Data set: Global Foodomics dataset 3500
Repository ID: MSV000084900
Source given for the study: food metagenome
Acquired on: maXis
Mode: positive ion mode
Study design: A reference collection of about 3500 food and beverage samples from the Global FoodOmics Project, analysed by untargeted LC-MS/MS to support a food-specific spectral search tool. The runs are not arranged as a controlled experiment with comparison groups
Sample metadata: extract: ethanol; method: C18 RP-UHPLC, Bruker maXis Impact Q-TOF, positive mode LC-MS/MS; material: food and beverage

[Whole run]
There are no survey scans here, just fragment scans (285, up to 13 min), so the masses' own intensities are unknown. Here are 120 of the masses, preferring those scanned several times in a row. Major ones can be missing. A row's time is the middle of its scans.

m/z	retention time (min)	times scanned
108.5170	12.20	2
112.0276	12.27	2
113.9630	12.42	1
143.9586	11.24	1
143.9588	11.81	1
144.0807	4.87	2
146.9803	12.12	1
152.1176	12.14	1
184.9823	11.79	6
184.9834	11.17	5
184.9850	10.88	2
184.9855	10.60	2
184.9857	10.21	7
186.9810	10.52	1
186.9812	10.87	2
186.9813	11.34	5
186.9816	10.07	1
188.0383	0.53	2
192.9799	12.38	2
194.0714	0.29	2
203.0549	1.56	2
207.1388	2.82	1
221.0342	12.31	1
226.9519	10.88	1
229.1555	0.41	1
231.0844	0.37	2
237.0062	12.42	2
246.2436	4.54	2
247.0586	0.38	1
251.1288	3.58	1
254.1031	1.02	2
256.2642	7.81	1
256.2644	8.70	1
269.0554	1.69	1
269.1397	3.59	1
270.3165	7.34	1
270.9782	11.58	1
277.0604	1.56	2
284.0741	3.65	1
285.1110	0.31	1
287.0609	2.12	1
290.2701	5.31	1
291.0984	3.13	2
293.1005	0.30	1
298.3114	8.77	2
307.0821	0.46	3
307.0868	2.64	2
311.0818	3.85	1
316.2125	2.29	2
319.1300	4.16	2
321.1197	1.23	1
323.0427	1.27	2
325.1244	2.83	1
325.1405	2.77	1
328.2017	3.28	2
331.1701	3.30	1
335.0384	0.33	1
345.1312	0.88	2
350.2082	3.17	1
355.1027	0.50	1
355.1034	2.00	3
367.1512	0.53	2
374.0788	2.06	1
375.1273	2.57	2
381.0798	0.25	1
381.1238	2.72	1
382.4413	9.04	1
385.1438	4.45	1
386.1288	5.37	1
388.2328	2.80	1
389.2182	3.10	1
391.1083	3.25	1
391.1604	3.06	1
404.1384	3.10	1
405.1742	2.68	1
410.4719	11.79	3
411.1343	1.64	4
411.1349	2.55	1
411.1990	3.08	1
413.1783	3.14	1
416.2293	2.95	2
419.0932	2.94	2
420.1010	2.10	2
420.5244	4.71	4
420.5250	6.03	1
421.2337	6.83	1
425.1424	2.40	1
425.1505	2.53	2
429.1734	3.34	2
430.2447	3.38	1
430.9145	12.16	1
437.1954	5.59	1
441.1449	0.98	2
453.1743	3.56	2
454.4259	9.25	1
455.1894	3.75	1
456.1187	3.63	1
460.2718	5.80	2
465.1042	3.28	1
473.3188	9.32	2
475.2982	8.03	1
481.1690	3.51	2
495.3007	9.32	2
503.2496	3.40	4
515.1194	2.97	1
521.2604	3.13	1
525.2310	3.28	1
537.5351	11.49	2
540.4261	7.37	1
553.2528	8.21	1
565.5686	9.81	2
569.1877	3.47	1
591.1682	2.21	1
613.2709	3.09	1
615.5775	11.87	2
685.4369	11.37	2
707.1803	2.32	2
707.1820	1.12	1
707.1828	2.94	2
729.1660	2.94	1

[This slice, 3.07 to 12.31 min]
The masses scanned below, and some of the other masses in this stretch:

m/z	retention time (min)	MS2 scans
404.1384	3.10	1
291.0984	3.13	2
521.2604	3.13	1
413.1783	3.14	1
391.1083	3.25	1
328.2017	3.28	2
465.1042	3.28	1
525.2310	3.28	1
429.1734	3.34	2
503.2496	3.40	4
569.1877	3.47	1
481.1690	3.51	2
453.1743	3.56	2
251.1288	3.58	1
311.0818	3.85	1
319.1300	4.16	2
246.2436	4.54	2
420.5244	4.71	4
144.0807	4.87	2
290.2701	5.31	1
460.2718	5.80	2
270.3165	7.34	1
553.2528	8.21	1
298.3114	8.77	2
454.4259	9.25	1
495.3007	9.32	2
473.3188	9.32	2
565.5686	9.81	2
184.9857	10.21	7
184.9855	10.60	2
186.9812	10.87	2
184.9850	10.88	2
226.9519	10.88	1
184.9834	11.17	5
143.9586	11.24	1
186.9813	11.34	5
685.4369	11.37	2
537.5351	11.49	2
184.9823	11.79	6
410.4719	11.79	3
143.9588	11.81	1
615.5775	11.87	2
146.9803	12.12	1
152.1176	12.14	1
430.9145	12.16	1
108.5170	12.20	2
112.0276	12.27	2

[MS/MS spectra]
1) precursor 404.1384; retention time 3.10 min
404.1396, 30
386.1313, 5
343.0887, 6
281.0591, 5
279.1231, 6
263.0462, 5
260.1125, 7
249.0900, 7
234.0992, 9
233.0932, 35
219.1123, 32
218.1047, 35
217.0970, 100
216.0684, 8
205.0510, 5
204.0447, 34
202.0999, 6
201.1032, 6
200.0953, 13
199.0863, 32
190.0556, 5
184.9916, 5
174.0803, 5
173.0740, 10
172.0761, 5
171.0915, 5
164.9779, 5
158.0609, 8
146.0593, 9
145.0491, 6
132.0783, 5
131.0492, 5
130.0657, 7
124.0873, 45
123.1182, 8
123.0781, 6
C18H22N5O4S+; most likely C18H21N5O4S as [M+H]+. No structure assigned. Confidence 0.93.
Assigned peaks: 124.0873 C6H10N3+; 130.0657 C9H8N+; 131.0492 C9H7O+; 145.0491 C6H9O4+; 146.0593 C9H8NO+; 158.0609 C10H8NO+; 171.0915 C11H11N2+; 172.0761 C11H10NO+; 173.0740 C7H13N2OS+; 174.0803 C5H12N5S+; 200.0953 C7H14N5S+; 201.1032 C12H13N2O+; 202.0999 C8H16N3OS+; 216.0684 C9H14NO3S+; 217.0970 C12H13N2O2+; 219.1123 C12H15N2O2+; 233.0932 C12H13N2O3+; 279.1231 C16H15N4O+; 281.0591 C12H13N2O4S+; 404.1396 C18H22N5O4S+ (precursor)

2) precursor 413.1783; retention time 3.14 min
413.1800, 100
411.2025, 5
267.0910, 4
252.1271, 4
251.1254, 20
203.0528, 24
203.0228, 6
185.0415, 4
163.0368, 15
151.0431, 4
C18H30NaO9+; most likely C18H30O9 as [M+Na]+. No structure assigned. Confidence 0.95.
Assigned peaks: 163.0368 C7H8NaO3+; 185.0415 C6H10NaO5+; 203.0528 C6H12NaO6+; 251.1254 C12H20NaO4+; 413.1800 C18H30NaO9+ (precursor)

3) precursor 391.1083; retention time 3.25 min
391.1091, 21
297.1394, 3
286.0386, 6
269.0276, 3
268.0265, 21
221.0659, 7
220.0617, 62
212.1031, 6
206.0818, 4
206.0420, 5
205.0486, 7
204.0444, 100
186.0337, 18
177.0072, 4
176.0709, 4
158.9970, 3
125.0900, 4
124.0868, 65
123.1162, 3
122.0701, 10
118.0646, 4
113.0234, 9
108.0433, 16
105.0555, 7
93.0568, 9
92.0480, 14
C17H19N4O5S+; most likely C17H18N4O5S as [M+H]+. No structure assigned. Confidence 0.95. Likely class: Benzene and substituted derivatives.
Assigned peaks: 105.0555 C4H9O3+; 108.0433 C4H4N4+•; 113.0234 C5H5O3+; 118.0646 C8H8N+; 124.0868 C6H10N3+; 212.1031 C9H14N3O3+; 220.0617 C11H10NO4+; 268.0265 C11H10NO5S+; 391.1091 C17H19N4O5S+ (precursor)

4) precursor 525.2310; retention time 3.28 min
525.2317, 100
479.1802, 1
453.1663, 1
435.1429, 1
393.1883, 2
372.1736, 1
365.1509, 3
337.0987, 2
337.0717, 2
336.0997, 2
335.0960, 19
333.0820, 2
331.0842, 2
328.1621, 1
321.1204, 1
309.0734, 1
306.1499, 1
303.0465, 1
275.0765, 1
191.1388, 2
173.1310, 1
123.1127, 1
C24H38NaO11+; most likely C24H38O11 as [M+Na]+. No structure assigned. Confidence 0.95.
Assigned peaks: 275.0765 C11H15O8+; 333.0820 C13H17O10+; 393.1883 C19H30NaO7+; 525.2317 C24H38NaO11+ (precursor)
Ranked candidates for C24H38O11 [M+Na]+: CC1=C(C=CC(C)OC2OC(COC3OCC(O)C(O)C3O)C(O)C(O)C2O)C(C)(C)CC(=O)C1 (15%); CC(=O)C=CC1=C(C)CC(OC2OC(COC3OCC(O)(CO)C3O)C(O)C(O)C2O)CC1(C)C (4%); CC(=O)C=CC1=C(C)C(OC2OC(COC3OC(CO)C(O)C3O)C(O)C(O)C2O)CCC1(C)C (4%); CC(=O)C=CC1=C(C)CC(OC2OC(COC3OCC(O)C(O)C3O)C(O)C(O)C2O)CC1(C)C (in silico) (3%); something else (74%)

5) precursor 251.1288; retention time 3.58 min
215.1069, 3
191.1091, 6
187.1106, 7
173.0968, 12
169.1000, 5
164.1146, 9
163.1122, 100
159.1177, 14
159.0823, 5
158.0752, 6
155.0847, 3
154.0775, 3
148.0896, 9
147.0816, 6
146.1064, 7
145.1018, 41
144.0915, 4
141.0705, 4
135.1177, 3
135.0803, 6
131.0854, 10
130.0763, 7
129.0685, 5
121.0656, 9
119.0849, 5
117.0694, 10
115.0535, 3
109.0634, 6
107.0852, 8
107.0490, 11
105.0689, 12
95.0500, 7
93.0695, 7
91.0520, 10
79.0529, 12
Level 3: related to the [M+H]+ ion of 3a-hydroxy-3,5a,9-trimethyl-3,4,5,6,7,9b-hexahydrobenzo[g][1]benzofuran-2,8-dione, CC1=C2C3OC(=O)C(C)C3(O)CCC2(C)CCC1=O, with -CH2 (-14.0157 Da). Formula C14H18O4, [M+H]+. The scaffold is a hypothesis.
Assigned peaks: 93.0695 C7H9+; 95.0500 C6H7O+; 105.0689 C8H9+; 107.0490 C7H7O+; 107.0852 C8H11+; 115.0535 C9H7+; 117.0694 C9H9+; 119.0849 C9H11+; 121.0656 C8H9O+; 131.0854 C10H11+; 135.0803 C9H11O+; 141.0705 C11H9+; 145.1018 C11H13+; 155.0847 C12H11+; 159.1177 C12H15+ (loss of C2H4O4); 163.1122 C11H15O+ (loss of C3H4O3); 173.0968 C12H13O+ (loss of C2H6O3); 187.1106 C13H15O+ (loss of CH2O2 + H2O); 215.1069 C14H15O2+ (loss of 2 H2O)

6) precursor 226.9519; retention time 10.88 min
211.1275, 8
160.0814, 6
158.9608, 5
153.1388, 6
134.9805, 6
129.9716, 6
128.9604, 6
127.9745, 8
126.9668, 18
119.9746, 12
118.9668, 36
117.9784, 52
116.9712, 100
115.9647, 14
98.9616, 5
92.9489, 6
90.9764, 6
Reads as salt cluster ion. Confidence 0.80.

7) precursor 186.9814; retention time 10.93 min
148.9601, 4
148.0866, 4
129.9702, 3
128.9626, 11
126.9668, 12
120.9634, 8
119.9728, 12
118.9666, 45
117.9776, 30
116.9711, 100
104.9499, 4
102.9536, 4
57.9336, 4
Reads as inorganic or metal-containing ion. Confidence 0.80.

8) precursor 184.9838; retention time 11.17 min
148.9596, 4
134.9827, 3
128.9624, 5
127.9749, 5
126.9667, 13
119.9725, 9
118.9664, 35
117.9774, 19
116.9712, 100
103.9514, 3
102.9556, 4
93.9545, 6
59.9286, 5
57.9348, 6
Reads as inorganic or metal-containing ion. Confidence 0.80.

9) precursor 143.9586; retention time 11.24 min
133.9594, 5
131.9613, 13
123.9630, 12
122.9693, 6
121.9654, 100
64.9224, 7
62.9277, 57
Reads as inorganic or metal-containing ion. Confidence 0.80.

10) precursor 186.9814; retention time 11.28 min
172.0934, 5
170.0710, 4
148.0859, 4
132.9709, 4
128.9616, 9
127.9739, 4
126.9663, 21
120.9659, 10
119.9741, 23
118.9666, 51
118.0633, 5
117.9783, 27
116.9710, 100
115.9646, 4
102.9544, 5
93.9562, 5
Reads as inorganic or metal-containing ion. Confidence 0.80.

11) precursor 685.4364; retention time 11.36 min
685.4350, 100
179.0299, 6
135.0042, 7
Tentative composition C42H63NaO4P+. Another ion of the same compound would help confirm this.

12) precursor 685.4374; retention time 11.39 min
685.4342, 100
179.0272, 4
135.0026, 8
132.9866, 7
Tentative composition C42H63NaO4P+. Another ion of the same compound would help confirm this.

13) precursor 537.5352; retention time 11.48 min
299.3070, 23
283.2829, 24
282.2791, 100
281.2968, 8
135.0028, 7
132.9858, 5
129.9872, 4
Tentatively N-[2-(hexadecanoylamino)ethyl]hexadecanamide, CCCCCCCCCCCCCCCC(=O)NCCNC(=O)CCCCCCCCCCCCCCC or a related isomer (C34H68N2O2, [M+H]+). A better scan would help confirm this. Confidence 0.67.
Assigned peaks: 282.2791 C18H36NO+; 299.3070 C18H39N2O+

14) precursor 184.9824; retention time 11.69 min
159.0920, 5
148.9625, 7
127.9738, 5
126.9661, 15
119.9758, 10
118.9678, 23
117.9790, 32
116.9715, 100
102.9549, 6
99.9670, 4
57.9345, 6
Reads as inorganic or metal-containing ion. Confidence 0.80.

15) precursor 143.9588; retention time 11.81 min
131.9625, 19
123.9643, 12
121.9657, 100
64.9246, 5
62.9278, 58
Reads as inorganic or metal-containing ion. Confidence 0.80.

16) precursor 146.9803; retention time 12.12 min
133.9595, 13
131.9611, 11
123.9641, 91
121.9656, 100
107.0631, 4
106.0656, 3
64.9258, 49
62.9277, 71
Reads as inorganic or metal-containing ion. Confidence 0.80.

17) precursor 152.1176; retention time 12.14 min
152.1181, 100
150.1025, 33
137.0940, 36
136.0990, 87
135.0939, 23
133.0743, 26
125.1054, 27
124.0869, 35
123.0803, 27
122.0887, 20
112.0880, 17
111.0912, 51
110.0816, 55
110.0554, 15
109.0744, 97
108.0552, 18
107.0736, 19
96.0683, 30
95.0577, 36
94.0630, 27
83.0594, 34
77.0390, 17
Precursor loses C2H4 to 124.0869. Low-mass fragments fit 111.0912 C6H11N2+, 108.0552 C5H6N3+, 77.0390 C6H5+. No confident formula. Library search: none.

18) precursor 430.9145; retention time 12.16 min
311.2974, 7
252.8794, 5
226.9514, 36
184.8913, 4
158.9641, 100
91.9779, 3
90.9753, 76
Reads as salt cluster ion. Confidence 0.84.

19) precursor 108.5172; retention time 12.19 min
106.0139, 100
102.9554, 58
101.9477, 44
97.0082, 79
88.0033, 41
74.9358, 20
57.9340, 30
Reads as inorganic or metal-containing ion. A better scan would help confirm this. Confidence 0.73.

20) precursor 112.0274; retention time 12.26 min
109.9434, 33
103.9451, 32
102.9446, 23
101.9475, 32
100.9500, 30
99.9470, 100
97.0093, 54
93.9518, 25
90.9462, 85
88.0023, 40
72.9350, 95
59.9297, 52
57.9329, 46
Reads as inorganic or metal-containing ion. A better scan would help confirm this. Confidence 0.74.

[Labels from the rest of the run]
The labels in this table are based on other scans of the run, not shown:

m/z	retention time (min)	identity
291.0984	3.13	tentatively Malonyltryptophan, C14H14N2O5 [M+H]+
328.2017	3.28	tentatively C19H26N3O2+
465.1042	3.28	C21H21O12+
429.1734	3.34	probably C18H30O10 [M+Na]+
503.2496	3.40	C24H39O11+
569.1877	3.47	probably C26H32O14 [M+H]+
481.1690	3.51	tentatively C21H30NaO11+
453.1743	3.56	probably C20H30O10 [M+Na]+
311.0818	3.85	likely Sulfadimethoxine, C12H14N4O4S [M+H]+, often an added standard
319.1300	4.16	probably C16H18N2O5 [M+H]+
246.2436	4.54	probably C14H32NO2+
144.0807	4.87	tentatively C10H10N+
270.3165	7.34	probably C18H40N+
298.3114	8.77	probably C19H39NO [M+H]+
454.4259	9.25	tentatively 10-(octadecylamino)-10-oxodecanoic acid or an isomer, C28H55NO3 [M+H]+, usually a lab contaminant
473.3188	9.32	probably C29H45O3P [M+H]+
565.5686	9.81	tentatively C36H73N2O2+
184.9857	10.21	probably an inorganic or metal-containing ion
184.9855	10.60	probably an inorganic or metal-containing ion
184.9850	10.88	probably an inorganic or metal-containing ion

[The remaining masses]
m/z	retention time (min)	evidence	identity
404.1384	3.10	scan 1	probably C18H21N5O4S [M+H]+
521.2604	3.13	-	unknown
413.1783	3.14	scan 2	probably C18H30O9 [M+Na]+
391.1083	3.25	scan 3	probably C17H18N4O5S [M+H]+
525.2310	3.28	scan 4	probably C24H38O11 [M+Na]+
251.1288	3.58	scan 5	probably C14H18O4 [M+H]+
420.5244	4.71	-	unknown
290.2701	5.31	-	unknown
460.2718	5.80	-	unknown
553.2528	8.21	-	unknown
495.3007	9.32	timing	probably [M+Na]+ of the molecule that gives 473.3188 (C29H45O3P)
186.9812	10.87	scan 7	probably an inorganic or metal-containing ion
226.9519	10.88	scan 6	probably a salt cluster ion
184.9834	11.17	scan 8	probably an inorganic or metal-containing ion
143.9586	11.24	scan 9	probably an inorganic or metal-containing ion
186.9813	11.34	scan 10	probably an inorganic or metal-containing ion
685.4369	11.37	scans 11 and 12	tentatively C42H63NaO4P+
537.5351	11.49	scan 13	tentatively N-[2-(hexadecanoylamino)ethyl]hexadecanamide or an isomer, C34H68N2O2 [M+H]+, usually a lab contaminant
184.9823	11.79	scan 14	probably an inorganic or metal-containing ion
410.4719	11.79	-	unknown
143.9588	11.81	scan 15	probably an inorganic or metal-containing ion
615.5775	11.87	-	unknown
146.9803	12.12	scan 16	probably an inorganic or metal-containing ion
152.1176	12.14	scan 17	unknown
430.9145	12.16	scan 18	probably a salt cluster ion
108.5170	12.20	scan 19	probably an inorganic or metal-containing ion
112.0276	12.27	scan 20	probably an inorganic or metal-containing ion

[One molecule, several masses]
- At 9.32 min, 2 masses probably come from one molecule, C29H45O3P: 473.3188 [M+H]+ and 495.3007 [M+Na]+.